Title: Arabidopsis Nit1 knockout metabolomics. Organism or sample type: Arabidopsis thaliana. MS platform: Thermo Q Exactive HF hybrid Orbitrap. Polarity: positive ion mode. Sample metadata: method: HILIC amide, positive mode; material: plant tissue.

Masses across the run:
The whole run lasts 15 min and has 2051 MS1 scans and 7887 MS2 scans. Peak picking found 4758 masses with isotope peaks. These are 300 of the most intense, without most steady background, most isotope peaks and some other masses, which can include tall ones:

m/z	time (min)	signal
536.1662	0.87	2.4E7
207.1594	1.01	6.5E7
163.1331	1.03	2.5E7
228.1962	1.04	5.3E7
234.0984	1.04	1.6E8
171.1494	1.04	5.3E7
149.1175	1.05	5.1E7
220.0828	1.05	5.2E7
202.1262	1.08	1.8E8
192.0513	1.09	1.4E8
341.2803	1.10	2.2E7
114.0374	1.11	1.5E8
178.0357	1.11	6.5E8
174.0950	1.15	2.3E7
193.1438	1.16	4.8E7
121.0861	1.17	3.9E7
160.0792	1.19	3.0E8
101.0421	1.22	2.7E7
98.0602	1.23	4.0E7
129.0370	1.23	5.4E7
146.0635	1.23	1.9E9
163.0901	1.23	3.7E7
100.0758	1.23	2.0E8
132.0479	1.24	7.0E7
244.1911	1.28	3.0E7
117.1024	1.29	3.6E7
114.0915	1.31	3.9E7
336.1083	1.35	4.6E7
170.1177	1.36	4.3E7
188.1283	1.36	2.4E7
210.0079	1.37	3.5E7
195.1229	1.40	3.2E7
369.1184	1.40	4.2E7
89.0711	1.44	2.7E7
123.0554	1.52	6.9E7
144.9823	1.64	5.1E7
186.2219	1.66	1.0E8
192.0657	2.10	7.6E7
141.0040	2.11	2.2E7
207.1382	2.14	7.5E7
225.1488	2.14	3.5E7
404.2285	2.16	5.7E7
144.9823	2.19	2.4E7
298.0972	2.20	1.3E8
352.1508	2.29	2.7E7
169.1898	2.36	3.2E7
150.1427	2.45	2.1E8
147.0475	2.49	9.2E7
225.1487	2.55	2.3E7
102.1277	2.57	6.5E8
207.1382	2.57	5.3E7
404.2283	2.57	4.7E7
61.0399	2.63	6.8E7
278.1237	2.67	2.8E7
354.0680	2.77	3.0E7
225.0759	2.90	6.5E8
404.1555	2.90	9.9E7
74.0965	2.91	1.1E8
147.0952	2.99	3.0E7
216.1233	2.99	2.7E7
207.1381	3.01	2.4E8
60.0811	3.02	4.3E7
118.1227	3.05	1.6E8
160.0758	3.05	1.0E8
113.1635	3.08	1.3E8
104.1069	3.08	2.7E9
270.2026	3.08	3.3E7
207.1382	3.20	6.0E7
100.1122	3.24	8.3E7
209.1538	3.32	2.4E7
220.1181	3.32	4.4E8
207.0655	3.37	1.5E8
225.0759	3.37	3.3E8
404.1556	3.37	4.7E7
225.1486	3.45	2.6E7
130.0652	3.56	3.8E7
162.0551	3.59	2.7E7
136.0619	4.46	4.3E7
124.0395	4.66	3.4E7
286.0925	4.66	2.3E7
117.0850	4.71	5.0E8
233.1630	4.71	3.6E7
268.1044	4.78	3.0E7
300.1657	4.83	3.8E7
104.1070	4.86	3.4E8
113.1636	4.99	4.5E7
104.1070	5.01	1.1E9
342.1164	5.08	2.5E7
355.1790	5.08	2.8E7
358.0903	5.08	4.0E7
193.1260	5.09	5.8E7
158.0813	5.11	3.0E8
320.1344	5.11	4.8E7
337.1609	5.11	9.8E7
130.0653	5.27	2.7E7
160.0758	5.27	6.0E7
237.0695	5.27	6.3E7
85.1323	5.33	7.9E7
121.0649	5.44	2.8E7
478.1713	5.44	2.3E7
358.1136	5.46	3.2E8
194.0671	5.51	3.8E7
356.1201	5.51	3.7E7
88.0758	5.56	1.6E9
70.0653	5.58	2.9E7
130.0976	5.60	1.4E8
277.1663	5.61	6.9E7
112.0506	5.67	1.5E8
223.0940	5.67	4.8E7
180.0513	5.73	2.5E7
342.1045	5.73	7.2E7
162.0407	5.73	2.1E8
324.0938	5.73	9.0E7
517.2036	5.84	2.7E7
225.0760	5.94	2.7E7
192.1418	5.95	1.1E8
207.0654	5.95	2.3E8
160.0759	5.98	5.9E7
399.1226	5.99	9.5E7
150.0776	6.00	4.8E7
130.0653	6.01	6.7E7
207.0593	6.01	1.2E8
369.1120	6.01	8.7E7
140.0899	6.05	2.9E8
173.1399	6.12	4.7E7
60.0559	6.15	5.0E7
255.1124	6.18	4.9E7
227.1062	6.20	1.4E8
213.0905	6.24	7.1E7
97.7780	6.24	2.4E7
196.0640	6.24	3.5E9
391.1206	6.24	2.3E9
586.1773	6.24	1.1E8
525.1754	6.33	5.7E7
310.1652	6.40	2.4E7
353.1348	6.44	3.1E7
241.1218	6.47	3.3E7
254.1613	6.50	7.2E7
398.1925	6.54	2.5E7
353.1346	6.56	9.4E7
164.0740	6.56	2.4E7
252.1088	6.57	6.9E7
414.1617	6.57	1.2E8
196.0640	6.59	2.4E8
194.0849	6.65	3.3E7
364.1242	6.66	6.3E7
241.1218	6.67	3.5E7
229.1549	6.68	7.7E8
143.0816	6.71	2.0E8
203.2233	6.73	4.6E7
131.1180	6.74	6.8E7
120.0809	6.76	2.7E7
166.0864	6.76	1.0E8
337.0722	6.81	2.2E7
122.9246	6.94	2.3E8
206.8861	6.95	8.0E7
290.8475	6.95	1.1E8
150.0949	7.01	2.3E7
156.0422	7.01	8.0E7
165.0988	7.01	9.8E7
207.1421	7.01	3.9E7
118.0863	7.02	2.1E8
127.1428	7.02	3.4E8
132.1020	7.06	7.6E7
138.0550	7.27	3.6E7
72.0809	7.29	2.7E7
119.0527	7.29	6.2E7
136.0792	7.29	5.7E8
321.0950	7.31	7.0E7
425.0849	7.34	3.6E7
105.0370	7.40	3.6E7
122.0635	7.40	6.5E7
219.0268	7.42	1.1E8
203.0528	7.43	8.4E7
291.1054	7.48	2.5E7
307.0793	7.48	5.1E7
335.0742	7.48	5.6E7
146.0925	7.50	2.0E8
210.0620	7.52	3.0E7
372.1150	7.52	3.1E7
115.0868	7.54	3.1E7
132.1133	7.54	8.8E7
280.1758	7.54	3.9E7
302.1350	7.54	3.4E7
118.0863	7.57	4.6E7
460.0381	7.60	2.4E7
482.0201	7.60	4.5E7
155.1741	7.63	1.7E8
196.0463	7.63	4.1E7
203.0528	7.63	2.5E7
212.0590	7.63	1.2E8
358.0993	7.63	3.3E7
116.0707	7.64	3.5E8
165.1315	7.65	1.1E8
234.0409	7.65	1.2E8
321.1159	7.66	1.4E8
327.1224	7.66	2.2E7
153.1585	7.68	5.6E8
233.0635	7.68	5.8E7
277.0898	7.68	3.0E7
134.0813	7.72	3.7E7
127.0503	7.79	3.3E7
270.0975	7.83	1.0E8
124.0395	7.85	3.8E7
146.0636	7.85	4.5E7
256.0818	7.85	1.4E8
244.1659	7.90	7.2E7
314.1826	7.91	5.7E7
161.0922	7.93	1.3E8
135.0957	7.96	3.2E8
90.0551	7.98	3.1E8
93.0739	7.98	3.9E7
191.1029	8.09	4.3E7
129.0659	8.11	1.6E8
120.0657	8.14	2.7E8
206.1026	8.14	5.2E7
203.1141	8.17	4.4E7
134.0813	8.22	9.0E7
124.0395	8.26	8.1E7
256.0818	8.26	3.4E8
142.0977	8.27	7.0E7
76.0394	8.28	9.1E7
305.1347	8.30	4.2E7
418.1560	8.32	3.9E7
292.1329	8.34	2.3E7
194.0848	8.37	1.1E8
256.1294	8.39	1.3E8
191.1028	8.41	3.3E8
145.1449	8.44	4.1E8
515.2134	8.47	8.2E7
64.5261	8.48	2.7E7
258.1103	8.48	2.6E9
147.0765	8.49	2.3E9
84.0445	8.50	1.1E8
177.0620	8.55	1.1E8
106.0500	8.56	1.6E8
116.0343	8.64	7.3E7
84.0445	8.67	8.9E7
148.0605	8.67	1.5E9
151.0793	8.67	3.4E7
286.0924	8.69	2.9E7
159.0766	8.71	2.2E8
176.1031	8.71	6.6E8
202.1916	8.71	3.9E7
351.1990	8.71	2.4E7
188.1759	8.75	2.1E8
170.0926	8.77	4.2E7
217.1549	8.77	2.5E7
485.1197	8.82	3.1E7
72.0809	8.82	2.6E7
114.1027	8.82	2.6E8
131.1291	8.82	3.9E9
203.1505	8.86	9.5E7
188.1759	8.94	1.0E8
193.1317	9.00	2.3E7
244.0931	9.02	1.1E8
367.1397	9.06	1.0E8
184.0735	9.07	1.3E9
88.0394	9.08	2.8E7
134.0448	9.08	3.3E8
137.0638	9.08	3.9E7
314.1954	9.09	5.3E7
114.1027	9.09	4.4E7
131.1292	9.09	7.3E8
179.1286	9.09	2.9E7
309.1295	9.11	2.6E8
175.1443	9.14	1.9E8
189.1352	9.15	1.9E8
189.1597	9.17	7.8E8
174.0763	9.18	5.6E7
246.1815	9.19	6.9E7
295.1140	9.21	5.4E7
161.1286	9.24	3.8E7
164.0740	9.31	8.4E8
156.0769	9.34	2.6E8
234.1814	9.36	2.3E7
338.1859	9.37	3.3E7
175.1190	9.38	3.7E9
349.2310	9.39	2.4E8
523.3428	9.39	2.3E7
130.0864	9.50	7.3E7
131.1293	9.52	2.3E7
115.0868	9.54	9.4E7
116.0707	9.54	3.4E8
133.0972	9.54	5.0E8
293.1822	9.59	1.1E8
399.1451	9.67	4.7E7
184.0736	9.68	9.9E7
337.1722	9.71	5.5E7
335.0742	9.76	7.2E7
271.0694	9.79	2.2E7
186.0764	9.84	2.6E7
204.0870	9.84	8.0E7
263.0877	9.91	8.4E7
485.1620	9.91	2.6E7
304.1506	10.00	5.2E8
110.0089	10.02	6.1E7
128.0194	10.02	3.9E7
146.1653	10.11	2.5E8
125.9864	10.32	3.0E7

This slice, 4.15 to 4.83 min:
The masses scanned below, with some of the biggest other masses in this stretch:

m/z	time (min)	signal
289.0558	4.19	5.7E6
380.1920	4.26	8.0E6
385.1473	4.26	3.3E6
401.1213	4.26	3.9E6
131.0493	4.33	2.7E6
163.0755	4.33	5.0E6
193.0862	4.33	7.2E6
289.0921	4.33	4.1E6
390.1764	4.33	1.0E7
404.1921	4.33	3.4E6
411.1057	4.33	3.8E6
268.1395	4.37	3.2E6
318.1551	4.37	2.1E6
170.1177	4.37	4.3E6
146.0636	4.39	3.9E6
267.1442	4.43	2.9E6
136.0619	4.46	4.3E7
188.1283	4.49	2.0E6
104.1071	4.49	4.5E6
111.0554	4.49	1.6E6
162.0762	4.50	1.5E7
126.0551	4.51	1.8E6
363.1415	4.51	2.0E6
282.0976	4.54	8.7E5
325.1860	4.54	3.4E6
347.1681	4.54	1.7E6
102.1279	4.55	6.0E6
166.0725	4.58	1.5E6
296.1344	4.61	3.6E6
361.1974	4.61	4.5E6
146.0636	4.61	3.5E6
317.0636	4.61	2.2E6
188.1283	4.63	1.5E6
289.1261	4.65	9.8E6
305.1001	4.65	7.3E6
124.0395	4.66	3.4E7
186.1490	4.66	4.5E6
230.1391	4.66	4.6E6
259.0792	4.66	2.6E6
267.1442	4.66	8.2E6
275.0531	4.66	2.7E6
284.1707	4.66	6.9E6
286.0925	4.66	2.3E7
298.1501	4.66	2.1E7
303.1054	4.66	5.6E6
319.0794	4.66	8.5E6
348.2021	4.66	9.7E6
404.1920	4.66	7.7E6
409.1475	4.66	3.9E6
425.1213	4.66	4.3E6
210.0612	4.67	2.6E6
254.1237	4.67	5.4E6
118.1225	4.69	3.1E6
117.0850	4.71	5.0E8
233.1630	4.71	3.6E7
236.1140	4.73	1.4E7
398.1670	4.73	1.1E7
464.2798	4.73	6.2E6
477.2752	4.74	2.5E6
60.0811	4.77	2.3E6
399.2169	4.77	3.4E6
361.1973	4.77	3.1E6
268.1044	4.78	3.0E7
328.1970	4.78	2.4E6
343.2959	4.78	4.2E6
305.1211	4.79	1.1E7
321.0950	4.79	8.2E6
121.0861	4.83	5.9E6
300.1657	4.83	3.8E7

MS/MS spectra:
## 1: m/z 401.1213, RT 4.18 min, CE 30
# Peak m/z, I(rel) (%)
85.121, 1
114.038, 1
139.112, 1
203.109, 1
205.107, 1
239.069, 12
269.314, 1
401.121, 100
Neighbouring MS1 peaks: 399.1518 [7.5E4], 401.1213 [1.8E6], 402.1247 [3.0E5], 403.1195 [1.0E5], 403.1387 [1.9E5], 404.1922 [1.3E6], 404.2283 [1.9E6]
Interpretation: Ion C16H26KO9+, likely [M+K]+ of C16H26O9; structure open. This ion alone may not settle the call. Confidence 0.92.
Peak assignments:
m/z 139.112 C9H15O+
m/z 205.107 C9H17O5+ (C7H9KO4 lost)
m/z 239.069 C10H16KO4+ (C6H10O5 lost)
m/z 401.121 C16H26KO9+ (precursor)

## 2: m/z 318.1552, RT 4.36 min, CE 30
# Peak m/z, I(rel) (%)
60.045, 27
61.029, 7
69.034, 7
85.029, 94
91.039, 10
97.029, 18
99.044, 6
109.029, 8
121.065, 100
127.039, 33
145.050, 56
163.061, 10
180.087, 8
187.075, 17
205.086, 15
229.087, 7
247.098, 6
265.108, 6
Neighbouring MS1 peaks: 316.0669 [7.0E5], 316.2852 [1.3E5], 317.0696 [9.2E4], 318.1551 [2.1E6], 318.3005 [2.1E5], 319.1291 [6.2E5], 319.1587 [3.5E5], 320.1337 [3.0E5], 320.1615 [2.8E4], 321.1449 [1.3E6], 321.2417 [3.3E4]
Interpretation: Ion formula C14H24NO7+; adduct and structure open. Confidence 1.00. Likely class: Organooxygen compounds.
Peak assignments:
m/z 61.029 C2H5O2+
m/z 69.034 C4H5O+
m/z 85.029 C4H5O2+
m/z 91.039 C3H7O3+
m/z 97.029 C5H5O2+
m/z 99.044 C5H7O2+
m/z 109.029 C6H5O2+
m/z 121.065 C8H9O+ (C6H15NO6 lost)
m/z 127.039 C6H7O3+ (C8H17NO4 lost)
m/z 145.050 C6H9O4+ (C8H15NO3 lost)
m/z 163.061 C6H11O5+ (C8H13NO2 lost)
m/z 180.087 C6H14NO5+ (C8H10O2 lost)
m/z 187.075 C12H11O2+
m/z 205.086 C12H13O3+
m/z 229.087 C14H13O3+
m/z 247.098 C14H15O4+
m/z 265.108 C14H17O5+ (2 H2O + NH3 lost)

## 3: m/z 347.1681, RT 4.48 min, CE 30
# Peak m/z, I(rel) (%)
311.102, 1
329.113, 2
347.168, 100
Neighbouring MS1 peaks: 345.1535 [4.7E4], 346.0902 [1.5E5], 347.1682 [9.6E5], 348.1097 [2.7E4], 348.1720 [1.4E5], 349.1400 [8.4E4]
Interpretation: Ion formula C14H28NaO8+; adduct and structure open. This ion alone may not settle the call.

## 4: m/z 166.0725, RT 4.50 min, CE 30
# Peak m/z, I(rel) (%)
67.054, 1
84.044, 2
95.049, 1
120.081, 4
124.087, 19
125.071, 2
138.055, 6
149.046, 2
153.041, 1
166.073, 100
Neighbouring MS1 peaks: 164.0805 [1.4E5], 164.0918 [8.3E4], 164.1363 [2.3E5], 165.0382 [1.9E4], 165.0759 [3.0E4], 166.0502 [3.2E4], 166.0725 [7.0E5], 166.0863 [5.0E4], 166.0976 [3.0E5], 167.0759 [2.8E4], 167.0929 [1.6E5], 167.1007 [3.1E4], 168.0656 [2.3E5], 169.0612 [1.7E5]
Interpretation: Ion formula probably C6H8N5O+.

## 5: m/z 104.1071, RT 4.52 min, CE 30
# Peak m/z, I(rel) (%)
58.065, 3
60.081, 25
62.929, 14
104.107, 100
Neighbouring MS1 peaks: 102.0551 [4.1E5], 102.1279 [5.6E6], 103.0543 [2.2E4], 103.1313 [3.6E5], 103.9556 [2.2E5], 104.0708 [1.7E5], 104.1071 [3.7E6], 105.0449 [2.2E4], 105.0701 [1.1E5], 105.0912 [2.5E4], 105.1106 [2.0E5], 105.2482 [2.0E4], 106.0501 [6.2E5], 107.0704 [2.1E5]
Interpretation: [M]+ of C5H14NO, probably Choline, C[N+](C)(C)CCO. Confidence 0.81. Likely class: Organonitrogen compounds.
Chance of each structure for C5H14NO [M]+:
Choline, C[N+](C)(C)CCO, p=0.81
none of these, p=0.19
Peak assignments:
m/z 58.065 C3H8N+ dimethyliminium
m/z 60.081 C3H10N+ protonated trimethylamine
m/z 104.107 C5H14NO+ (precursor)

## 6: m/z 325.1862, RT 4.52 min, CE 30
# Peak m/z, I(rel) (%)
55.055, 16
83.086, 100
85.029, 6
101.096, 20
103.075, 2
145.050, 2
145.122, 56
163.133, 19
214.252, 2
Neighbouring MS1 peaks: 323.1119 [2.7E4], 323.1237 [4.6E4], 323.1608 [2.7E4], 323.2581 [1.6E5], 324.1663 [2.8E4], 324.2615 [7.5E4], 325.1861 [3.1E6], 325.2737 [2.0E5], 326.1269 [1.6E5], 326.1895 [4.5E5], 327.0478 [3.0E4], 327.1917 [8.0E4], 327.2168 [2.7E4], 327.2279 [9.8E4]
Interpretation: Comes out with scan 3, and together they fit one molecule, C14H28O8, as [M+Na]+ there and [M+H]+ here. So this ion is probably C14H29O8+.
Peak assignments:
m/z 55.055 C4H7+
m/z 83.086 C6H11+
m/z 85.029 C4H5O2+
m/z 101.096 C6H13O+
m/z 145.122 C8H17O2+ (C6H12O6 lost)
m/z 163.133 C8H19O3+ (C6H10O5 lost)

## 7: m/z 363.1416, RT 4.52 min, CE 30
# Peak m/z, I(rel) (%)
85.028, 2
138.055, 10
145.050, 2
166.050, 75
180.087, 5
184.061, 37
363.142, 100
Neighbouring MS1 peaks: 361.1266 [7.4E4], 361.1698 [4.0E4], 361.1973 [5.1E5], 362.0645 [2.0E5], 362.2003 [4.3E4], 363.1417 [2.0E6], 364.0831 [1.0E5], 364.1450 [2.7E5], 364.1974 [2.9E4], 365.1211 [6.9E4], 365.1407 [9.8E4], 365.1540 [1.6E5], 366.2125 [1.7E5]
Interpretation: Comes out with scan 6, and the two masses fit one molecule, C14H28O8, as [M+H]+ there and [M+K]+ here. Going by this scan only: Ion C14H23N2O9+, likely [M+NH4]+ of C14H19NO9; structure open. Confidence 0.92.
Peak assignments:
m/z 138.055 C7H8NO2+
m/z 166.050 C8H8NO3+ (C6H15NO6 lost)
m/z 180.087 C6H14NO5+ (C8H9NO4 lost)
m/z 184.061 C8H10NO4+ (C6H13NO5 lost)
m/z 363.142 C14H23N2O9+ (precursor)

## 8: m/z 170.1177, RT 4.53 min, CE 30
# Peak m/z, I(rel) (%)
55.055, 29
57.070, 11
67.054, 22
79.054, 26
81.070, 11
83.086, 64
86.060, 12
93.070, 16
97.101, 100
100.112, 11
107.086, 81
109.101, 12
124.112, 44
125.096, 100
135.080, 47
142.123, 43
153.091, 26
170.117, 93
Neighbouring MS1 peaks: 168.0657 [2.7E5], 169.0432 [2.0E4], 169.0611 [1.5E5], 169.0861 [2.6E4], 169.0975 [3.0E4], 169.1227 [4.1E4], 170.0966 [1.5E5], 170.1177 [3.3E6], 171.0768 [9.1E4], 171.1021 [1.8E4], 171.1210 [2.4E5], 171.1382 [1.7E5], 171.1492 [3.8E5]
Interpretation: Ion formula C9H16NO2+; adduct and structure open. Confidence 1.00.
Peak assignments:
m/z 55.055 C4H7+ (C5H9NO2 lost)
m/z 57.070 C4H9+ (C5H7NO2 lost)
m/z 67.054 C5H7+ (C4H9NO2 lost)
m/z 79.054 C6H7+ (C3H9NO2 lost)
m/z 81.070 C6H9+ (C3H7NO2 lost)
m/z 83.086 C6H11+ (C3H5NO2 lost)
m/z 86.060 C4H8NO+ (C5H8O lost)
m/z 93.070 C7H9+ (C2H7NO2 lost)
m/z 97.101 C7H13+ (C2H3NO2 lost)
m/z 100.112 C6H14N+ (C3H2O2 lost)
m/z 107.086 C8H11+ (CH5NO2 lost)
m/z 109.101 C8H13+ (CH3NO2 lost)
m/z 124.112 C8H14N+ (CH2O2 lost)
m/z 125.096 C8H13O+ (CH3NO lost)
m/z 135.080 C9H11O+ (H2O + NH3 lost)
m/z 142.123 C8H16NO+ (CO lost)
m/z 153.091 C9H13O2+ (NH3 lost)
m/z 170.117 C9H16NO2+ (precursor)

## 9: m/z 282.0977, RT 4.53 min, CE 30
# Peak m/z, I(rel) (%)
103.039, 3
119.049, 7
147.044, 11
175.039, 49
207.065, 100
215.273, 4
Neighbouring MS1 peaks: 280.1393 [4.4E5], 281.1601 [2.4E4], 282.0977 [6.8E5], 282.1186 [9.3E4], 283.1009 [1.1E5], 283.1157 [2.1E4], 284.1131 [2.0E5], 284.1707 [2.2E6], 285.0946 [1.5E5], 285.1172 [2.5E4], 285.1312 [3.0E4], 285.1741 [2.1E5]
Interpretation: Ion formula C13H16NO6+; adduct and structure open. Confidence 1.00.
Peak assignments:
m/z 119.049 C8H7O+ (C5H9NO5 lost)
m/z 147.044 C9H7O2+ (C4H9NO4 lost)
m/z 175.039 C10H7O3+ (C3H9NO3 lost)
m/z 207.065 C11H11O4+ (C2H5NO2 lost)

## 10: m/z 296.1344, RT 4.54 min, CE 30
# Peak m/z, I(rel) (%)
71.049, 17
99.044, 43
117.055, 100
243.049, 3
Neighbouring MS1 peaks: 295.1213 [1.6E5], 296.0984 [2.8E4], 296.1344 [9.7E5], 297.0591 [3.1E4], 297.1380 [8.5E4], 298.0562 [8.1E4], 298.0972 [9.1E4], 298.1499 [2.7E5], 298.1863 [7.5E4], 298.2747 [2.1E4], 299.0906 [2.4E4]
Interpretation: Ion formula C11H22NO8+; adduct and structure open. Confidence 1.00.
Peak assignments:
m/z 71.049 C4H7O+
m/z 99.044 C5H7O2+ (C6H15NO6 lost)
m/z 117.055 C5H9O3+ (C6H13NO5 lost)

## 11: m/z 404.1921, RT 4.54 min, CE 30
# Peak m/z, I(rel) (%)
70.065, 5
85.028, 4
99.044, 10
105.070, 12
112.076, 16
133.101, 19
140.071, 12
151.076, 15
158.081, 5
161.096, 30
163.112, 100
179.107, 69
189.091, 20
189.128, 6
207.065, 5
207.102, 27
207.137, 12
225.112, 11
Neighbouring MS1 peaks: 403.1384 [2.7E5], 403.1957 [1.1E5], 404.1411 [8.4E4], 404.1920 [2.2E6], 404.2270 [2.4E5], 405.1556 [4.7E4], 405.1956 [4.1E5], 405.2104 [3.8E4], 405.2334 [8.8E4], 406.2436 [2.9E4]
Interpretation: Ion formula C18H30NO9+; adduct and structure open. Confidence 1.00.
Peak assignments:
m/z 85.028 C4H5O2+
m/z 99.044 C5H7O2+
m/z 105.070 C8H9+
m/z 133.101 C10H13+
m/z 151.076 C9H11O2+
m/z 158.081 C7H12NO3+
m/z 161.096 C11H13O+
m/z 163.112 C11H15O+
m/z 179.107 C11H15O2+
m/z 189.091 C12H13O2+
m/z 189.128 C13H17O+
m/z 207.065 C11H11O4+
m/z 207.102 C12H15O3+ (C6H15NO6 lost)
m/z 225.112 C12H17O4+ (C6H13NO5 lost)

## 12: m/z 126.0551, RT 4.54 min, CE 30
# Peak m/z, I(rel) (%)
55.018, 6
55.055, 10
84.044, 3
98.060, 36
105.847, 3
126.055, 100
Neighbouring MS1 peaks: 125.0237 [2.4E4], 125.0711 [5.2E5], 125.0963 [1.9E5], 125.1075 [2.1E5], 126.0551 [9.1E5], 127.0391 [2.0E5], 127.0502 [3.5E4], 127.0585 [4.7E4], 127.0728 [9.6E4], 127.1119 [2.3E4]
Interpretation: Ion formula C6H8NO2+; adduct and structure open. Confidence 1.00.
Peak assignments:
m/z 55.018 C3H3O+ (C3H5NO lost)
m/z 55.055 C4H7+ (C2HNO2 lost)
m/z 84.044 C4H6NO+ (C2H2O lost)
m/z 98.060 C5H8NO+ (CO lost)
m/z 126.055 C6H8NO2+ (precursor)

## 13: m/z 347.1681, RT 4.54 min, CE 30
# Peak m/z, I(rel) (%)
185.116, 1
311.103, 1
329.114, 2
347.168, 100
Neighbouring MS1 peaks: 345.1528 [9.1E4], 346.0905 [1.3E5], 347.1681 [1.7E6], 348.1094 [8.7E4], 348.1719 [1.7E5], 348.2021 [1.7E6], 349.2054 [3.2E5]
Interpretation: Elutes with scan 6, and the two masses fit one molecule, C14H28O8, as [M+H]+ there and [M+Na]+ here. So this ion is probably C14H28NaO8+.

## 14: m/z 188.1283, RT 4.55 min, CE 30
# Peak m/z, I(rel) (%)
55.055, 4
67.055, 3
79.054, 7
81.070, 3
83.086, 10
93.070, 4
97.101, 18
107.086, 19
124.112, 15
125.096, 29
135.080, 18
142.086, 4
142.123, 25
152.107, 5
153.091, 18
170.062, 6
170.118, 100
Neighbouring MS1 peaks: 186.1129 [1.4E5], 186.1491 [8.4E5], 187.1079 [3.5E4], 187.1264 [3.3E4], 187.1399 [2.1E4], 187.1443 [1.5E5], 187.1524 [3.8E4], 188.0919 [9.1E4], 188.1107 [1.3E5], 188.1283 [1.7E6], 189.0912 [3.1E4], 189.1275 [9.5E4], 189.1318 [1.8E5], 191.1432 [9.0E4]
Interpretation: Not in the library, but it fragments like Azelaic acid (O=C(O)CCCCCCCC(=O)O) offset by -0.9840 = +HN -O. That gives C9H17NO3 ([M+H]+). The scaffold is a hypothesis.
Peak assignments:
m/z 55.055 C4H7+ (C5H11NO3 lost)
m/z 67.055 C5H7+ (C4H11NO3 lost)
m/z 79.054 C6H7+
m/z 81.070 C6H9+ (C3H9NO3 lost)
m/z 83.086 C6H11+ (C3H7NO3 lost)
m/z 93.070 C7H9+
m/z 97.101 C7H13+ (C2H5NO3 lost)
m/z 107.086 C8H11+
m/z 124.112 C8H14N+ (CH2O2 + H2O lost)
m/z 125.096 C8H13O+ (CH5NO2 lost)
m/z 135.080 C9H11O+ (2 H2O + NH3 lost)
m/z 142.123 C8H16NO+ (CH2O2 lost)
m/z 152.107 C9H14NO+ (2 H2O lost)
m/z 153.091 C9H13O2+ (H2O + NH3 lost)
m/z 170.118 C9H16NO2+ (H2O lost)

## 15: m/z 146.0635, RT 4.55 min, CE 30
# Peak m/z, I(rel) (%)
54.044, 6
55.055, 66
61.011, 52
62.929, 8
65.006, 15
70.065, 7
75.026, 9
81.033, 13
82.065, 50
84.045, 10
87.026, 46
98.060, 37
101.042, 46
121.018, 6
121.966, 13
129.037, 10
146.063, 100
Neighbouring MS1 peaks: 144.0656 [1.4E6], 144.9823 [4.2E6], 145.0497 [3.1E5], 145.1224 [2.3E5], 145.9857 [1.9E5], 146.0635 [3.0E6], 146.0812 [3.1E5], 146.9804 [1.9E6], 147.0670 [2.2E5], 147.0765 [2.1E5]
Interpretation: Ion formula C6H12NOS+; adduct and structure open. Confidence 1.00.
Peak assignments:
m/z 55.055 C4H7+ (C2H5NOS lost)
m/z 61.011 C2H5S+ (C4H7NO lost)
m/z 65.006 CH5OS+ (C5H7N lost)
m/z 70.065 C4H8N+ (C2H4OS lost)
m/z 75.026 C3H7S+ (C3H5NO lost)
m/z 81.033 C5H5O+
m/z 82.065 C5H8N+ (CH4OS lost)
m/z 84.045 C4H6NO+ (C2H6S lost)
m/z 87.026 C4H7S+ (C2H5NO lost)
m/z 98.060 C5H8NO+ (CH4S lost)
m/z 101.042 C5H9S+ (CH3NO lost)
m/z 129.037 C6H9OS+ (NH3 lost)
m/z 146.063 C6H12NOS+ (precursor)

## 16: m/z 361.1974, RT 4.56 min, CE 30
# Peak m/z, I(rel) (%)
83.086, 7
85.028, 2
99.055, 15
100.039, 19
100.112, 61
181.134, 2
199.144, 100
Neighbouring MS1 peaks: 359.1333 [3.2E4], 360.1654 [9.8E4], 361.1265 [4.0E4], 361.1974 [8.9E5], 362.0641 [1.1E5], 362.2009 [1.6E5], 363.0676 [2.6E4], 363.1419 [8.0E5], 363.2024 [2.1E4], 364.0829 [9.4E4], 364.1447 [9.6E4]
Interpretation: Ion C16H29N2O7+, likely [M+H]+ of C16H28N2O7; structure open. Confidence 0.96.
Peak assignments:
m/z 83.086 C6H11+
m/z 99.055 C4H7N2O+
m/z 100.039 C4H6NO2+
m/z 100.112 C6H14N+
m/z 199.144 C10H19N2O2+ (C6H10O5 lost)

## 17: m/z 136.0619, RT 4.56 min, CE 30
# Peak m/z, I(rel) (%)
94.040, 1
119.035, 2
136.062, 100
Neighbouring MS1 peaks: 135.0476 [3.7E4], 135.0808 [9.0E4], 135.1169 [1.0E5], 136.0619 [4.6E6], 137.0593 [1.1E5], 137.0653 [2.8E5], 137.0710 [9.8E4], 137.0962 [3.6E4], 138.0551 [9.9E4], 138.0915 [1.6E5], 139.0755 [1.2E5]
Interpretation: Ion formula C5H6N5+; adduct and structure open. Confidence 1.00.
Peak assignments:
m/z 94.040 C4H4N3+ (CH2N2 lost)
m/z 119.035 C5H3N4+ (NH3 lost)
m/z 136.062 C5H6N5+ (precursor)

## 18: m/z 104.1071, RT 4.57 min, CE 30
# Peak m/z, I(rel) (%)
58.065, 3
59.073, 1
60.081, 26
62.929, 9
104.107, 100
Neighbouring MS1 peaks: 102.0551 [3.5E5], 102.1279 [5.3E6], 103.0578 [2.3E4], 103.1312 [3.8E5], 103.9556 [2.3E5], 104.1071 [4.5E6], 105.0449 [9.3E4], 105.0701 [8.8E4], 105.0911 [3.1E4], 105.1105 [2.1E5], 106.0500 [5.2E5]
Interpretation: Best structure, with high confidence: Choline, C[N+](C)(C)CCO (C5H14NO, [M]+). Confidence 0.91.
Chance of each structure for C5H14NO [M]+:
Choline, C[N+](C)(C)CCO, p=0.91
none of these, p=0.09
Peak assignments:
m/z 58.065 C3H8N+ dimethyliminium
m/z 60.081 C3H10N+ protonated trimethylamine
m/z 104.107 C5H14NO+ (precursor)

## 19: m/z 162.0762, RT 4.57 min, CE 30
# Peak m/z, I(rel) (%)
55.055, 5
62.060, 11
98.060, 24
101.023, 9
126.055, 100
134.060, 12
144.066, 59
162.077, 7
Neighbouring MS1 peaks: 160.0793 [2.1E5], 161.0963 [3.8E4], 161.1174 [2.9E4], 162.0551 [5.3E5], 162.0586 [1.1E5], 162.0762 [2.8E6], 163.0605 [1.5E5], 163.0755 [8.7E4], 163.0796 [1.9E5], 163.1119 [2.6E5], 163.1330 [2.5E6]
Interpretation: Ion C6H12NO4+, likely [M+H]+ of C6H11NO4; structure open. Confidence 1.00.
Chance of each structure for C6H11NO4 [M+H]+:
4-(2-hydroxyethylamino)-4-oxobutanoic acid, O=C(O)CCC(=O)NCCO, p=0.32
4-(2-aminoethoxy)-4-oxobutanoic acid, NCCOC(=O)CCC(=O)O, p=0.10
none of these, p=0.58
Peak assignments:
m/z 55.055 C4H7+ (C2H5NO4 lost)
m/z 62.060 C2H8NO+ (C4H4O3 lost)
m/z 98.060 C5H8NO+ (CH2O2 + H2O lost)
m/z 101.023 C4H5O3+ (C2H7NO lost)
m/z 126.055 C6H8NO2+ (2 H2O lost)
m/z 144.066 C6H10NO3+ (H2O lost)
m/z 162.077 C6H12NO4+ (precursor)

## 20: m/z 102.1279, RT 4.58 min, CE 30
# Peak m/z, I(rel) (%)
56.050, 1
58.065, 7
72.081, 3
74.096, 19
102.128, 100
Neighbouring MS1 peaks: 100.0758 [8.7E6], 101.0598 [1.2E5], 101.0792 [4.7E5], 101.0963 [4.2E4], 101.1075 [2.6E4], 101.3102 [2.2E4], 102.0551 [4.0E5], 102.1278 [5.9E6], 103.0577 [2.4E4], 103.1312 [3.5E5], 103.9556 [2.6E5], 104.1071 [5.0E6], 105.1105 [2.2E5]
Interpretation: Ion C6H16N+, likely [M+H]+ of C6H15N; structure open. Confidence 0.92.
Chance of each structure for C6H15N [M+H]+:
Triethylamine, CCN(CC)CC, p=0.45
none of these, p=0.55
Peak assignments:
m/z 58.065 C3H8N+ (C3H8 lost)
m/z 72.081 C4H10N+ (C2H6 lost)
m/z 74.096 C4H12N+ (C2H4 lost)
m/z 102.128 C6H16N+ (precursor)

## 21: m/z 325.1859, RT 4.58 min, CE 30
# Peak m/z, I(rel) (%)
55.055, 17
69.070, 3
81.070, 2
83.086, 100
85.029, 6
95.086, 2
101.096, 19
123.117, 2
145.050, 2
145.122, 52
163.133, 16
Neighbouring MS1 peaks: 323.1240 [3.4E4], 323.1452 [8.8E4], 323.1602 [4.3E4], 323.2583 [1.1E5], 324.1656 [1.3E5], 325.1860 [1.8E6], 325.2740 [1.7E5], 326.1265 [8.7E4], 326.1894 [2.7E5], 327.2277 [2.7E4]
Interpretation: Appears at about the same time as scan 3, and the two masses fit one molecule, C14H28O8, as [M+Na]+ there and [M+H]+ here. That would make the ion C14H29O8+.
Peak assignments:
m/z 55.055 C4H7+
m/z 83.086 C6H11+
m/z 85.029 C4H5O2+
m/z 101.096 C6H13O+
m/z 145.122 C8H17O2+ (C6H12O6 lost)
m/z 163.133 C8H19O3+ (C6H10O5 lost)

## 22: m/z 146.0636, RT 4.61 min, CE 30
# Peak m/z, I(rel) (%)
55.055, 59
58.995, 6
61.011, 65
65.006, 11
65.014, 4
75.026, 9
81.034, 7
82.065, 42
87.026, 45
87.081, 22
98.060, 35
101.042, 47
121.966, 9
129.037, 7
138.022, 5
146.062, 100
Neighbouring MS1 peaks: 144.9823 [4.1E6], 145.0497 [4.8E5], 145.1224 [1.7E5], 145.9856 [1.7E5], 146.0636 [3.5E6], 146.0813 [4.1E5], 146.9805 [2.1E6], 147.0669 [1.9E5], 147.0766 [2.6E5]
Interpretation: Ion formula C6H12NOS+; adduct and structure open. Confidence 1.00. Likely class: Sulfoxides.
Peak assignments:
m/z 55.055 C4H7+ (C2H5NOS lost)
m/z 58.995 C2H3S+ (C4H9NO lost)
m/z 61.011 C2H5S+ (C4H7NO lost)
m/z 65.006 CH5OS+ (C5H7N lost)
m/z 75.026 C3H7S+ (C3H5NO lost)
m/z 81.034 C5H5O+
m/z 82.065 C5H8N+ (CH4OS lost)
m/z 87.026 C4H7S+ (C2H5NO lost)
m/z 87.081 C5H11O+ (CHNS lost)
m/z 98.060 C5H8NO+ (CH4S lost)
m/z 101.042 C5H9S+ (CH3NO lost)
m/z 129.037 C6H9OS+ (NH3 lost)
m/z 146.062 C6H12NOS+ (precursor)

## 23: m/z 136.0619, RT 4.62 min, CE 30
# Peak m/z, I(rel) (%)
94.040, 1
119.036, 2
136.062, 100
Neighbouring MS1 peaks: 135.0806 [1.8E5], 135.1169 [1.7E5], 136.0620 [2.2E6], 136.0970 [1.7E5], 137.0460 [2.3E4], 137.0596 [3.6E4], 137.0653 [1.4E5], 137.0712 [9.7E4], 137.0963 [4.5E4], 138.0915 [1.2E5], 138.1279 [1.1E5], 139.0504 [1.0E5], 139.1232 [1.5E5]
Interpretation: Ion formula C5H6N5+; adduct and structure open. Confidence 1.00.
Peak assignments:
m/z 94.040 C4H4N3+ (CH2N2 lost)
m/z 119.036 C5H3N4+ (NH3 lost)
m/z 136.062 C5H6N5+ (precursor)

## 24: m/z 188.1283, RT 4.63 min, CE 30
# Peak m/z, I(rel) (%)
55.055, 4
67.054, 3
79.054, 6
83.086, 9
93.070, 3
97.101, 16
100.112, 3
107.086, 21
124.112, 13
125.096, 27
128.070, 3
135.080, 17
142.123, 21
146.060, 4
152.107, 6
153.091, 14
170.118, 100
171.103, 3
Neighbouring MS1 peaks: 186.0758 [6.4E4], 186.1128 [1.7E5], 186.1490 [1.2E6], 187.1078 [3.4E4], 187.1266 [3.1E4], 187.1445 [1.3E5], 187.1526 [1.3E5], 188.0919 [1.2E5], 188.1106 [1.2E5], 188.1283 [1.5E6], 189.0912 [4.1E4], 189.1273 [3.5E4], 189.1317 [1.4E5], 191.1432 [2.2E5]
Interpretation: Level 3: related to the [M+H]+ ion of Azelaic acid, O=C(O)CCCCCCCC(=O)O, with +HN -O (-0.9840 Da). So [M+H]+ of C9H17NO3. The scaffold is a hypothesis.
Peak assignments:
m/z 55.055 C4H7+ (C5H11NO3 lost)
m/z 67.054 C5H7+ (C4H11NO3 lost)
m/z 79.054 C6H7+
m/z 83.086 C6H11+ (C3H7NO3 lost)
m/z 93.070 C7H9+
m/z 97.101 C7H13+ (C2H5NO3 lost)
m/z 107.086 C8H11+
m/z 124.112 C8H14N+ (CH2O2 + H2O lost)
m/z 125.096 C8H13O+ (CH5NO2 lost)
m/z 135.080 C9H11O+ (2 H2O + NH3 lost)
m/z 142.123 C8H16NO+ (CH2O2 lost)
m/z 152.107 C9H14NO+ (2 H2O lost)
m/z 153.091 C9H13O2+ (H2O + NH3 lost)
m/z 170.118 C9H16NO2+ (H2O lost)

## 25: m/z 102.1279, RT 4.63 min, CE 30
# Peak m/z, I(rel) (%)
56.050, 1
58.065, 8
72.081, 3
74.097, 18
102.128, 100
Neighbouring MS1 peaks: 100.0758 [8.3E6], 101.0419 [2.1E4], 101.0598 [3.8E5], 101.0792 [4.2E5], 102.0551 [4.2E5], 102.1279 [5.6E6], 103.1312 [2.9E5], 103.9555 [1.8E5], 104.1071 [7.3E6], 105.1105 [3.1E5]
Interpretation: Ion C6H16N+, likely [M+H]+ of C6H15N; structure open. Confidence 0.92.
Chance of each structure for C6H15N [M+H]+:
Triethylamine, CCN(CC)CC, p=0.45
none of these, p=0.55
Peak assignments:
m/z 58.065 C3H8N+ (C3H8 lost)
m/z 72.081 C4H10N+ (C2H6 lost)
m/z 74.097 C4H12N+ (C2H4 lost)
m/z 102.128 C6H16N+ (precursor)

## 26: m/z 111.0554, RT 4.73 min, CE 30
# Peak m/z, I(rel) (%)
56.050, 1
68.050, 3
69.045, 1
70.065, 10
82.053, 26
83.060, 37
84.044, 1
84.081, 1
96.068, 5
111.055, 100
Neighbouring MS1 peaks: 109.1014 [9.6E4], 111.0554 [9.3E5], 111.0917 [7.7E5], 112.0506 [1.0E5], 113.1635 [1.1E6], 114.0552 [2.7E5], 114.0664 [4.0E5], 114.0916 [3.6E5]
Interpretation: [M+H]+ of C5H6N2O, probably Imidazole-4-acetaldehyde, O=CCc1c[nH]cn1. Confidence 0.72. Likely class: Azoles.
Chance of each structure for C5H6N2O [M+H]+:
Imidazole-4-acetaldehyde, O=CCc1c[nH]cn1, p=0.72
none of these, p=0.28
Peak assignments:
m/z 68.050 C4H6N+ (HNCO lost)
m/z 83.060 C4H7N2+ (CO lost)
m/z 111.055 C5H7N2O+ (precursor)

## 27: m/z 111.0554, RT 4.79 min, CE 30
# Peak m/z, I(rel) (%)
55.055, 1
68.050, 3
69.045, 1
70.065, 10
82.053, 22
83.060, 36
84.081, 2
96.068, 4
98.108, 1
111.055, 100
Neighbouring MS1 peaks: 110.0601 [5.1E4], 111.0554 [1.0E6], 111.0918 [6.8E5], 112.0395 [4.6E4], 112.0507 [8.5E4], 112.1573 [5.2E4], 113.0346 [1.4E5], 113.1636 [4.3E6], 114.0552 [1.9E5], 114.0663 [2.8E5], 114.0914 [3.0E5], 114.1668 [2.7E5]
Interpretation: [M+H]+ of C5H6N2O, probably Imidazole-4-acetaldehyde, O=CCc1c[nH]cn1. Confidence 0.72.
Chance of each structure for C5H6N2O [M+H]+:
Imidazole-4-acetaldehyde, O=CCc1c[nH]cn1, p=0.72
none of these, p=0.28
Peak assignments:
m/z 68.050 C4H6N+ (HNCO lost)
m/z 83.060 C4H7N2+ (CO lost)
m/z 111.055 C5H7N2O+ (precursor)

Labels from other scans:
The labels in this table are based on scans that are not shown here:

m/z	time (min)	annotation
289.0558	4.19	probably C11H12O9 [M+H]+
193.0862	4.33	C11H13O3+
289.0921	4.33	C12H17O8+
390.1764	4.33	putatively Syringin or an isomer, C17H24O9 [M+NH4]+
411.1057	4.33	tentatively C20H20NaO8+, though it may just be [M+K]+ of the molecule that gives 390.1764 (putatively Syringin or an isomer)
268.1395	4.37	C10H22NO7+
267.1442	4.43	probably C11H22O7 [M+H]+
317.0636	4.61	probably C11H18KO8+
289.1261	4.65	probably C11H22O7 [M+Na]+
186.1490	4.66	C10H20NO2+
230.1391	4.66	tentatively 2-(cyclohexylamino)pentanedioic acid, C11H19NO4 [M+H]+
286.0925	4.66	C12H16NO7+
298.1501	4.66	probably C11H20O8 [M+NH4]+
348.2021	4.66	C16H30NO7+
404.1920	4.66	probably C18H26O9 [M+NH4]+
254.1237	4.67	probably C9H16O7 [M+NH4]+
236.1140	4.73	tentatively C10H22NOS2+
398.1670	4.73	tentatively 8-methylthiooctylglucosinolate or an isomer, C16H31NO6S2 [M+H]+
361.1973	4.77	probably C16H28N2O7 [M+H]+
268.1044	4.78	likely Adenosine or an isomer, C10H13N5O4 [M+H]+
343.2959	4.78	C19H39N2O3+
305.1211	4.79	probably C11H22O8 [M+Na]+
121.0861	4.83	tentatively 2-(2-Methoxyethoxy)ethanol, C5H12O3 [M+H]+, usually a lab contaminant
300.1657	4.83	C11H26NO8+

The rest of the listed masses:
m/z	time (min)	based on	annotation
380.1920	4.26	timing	probably [M+NH4]+ of the molecule that gives 401.1213 (C16H26O9)
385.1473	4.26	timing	probably [M+Na]+ of the molecule that gives 401.1213 (C16H26O9)
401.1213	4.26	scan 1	probably C16H26O9 [M+K]+
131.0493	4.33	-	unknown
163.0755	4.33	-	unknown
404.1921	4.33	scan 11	C18H30NO9+
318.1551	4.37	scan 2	C14H24NO7+
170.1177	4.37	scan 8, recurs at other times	C9H16NO2+ (perhaps background, or a peak's tail)
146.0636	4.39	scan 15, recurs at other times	C6H12NOS+ (perhaps background, or a peak's tail)
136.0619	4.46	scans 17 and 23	C5H6N5+
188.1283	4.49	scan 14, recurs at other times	probably C9H17NO3 [M+H]+ (perhaps background, or a peak's tail)
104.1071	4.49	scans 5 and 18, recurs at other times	likely Choline, C5H14NO [M]+ (perhaps background, or a peak's tail)
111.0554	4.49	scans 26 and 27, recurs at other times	likely Imidazole-4-acetaldehyde, C5H6N2O [M+H]+ (perhaps background, or a peak's tail)
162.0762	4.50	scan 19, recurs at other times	probably C6H11NO4 [M+H]+ (perhaps background, or a peak's tail)
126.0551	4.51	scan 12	C6H8NO2+
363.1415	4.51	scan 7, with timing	probably C14H19NO9 [M+NH4]+, though it may just be [M+K]+ of the molecule that gives 325.1860 (C14H28O8)
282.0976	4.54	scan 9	C13H16NO6+
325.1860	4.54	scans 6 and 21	probably C14H28O8 [M+H]+
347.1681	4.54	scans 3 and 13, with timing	probably [M+Na]+ of the molecule that gives 325.1860 (C14H28O8)
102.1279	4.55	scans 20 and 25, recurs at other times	probably C6H15N [M+H]+ (perhaps background, or a peak's tail)
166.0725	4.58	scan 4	tentatively C6H8N5O+
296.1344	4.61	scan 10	C11H22NO8+
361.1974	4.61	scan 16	probably C16H28N2O7 [M+H]+
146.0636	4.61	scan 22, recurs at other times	C6H12NOS+ (perhaps background, or a peak's tail)
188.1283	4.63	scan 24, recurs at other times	probably C9H17NO3 [M+H]+ (perhaps background, or a peak's tail)
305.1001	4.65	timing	probably [M+K]+ of the molecule that gives 289.1261 (C11H22O7)
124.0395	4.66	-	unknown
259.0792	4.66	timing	probably [M+Na]+ of the molecule that gives 254.1237 (C9H16O7)
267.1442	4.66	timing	probably [M+H]+ of the molecule that gives 289.1261 (C11H22O7)
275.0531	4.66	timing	probably [M+K]+ of the molecule that gives 254.1237 (C9H16O7)
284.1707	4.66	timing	probably [M+NH4]+ of the molecule that gives 289.1261 (C11H22O7)
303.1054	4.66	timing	probably [M+Na]+ of the molecule that gives 298.1501 (C11H20O8)
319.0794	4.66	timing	probably [M+K]+ of the molecule that gives 298.1501 (C11H20O8)
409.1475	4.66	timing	probably [M+Na]+ of the molecule that gives 404.1920 (C18H26O9)
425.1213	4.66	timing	probably [M+K]+ of the molecule that gives 404.1920 (C18H26O9)
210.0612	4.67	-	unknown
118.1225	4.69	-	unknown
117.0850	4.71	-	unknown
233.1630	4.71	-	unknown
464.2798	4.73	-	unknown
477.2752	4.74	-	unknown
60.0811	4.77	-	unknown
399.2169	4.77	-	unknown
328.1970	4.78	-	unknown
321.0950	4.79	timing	probably [M+K]+ of the molecule that gives 305.1211 (C11H22O8)

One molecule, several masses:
- At 4.26 min, 3 masses probably come from one molecule, C16H26O9: 401.1213 [M+K]+, 385.1473 [M+Na]+ and 380.1920 [M+NH4]+.
- At 4.54 min, 2 masses probably come from one molecule, C14H28O8: 325.1860 [M+H]+ and 347.1681 [M+Na]+.
- At 4.65 min, 4 masses probably come from one molecule, C11H22O7: 289.1261 [M+Na]+, 267.1442 [M+H]+, 284.1707 [M+NH4]+ and 305.1001 [M+K]+.
- At 4.66 min, 3 masses probably come from one molecule, C11H20O8: 298.1501 [M+NH4]+, 303.1054 [M+Na]+ and 319.0794 [M+K]+.
- At 4.66 min, 3 masses probably come from one molecule, C18H26O9: 404.1920 [M+NH4]+, 409.1475 [M+Na]+ and 425.1213 [M+K]+.
- At 4.67 min, 3 masses probably come from one molecule, C9H16O7: 254.1237 [M+NH4]+, 259.0792 [M+Na]+ and 275.0531 [M+K]+.
- At 4.79 min, 2 masses probably come from one molecule, C11H22O8: 305.1211 [M+Na]+ and 321.0950 [M+K]+.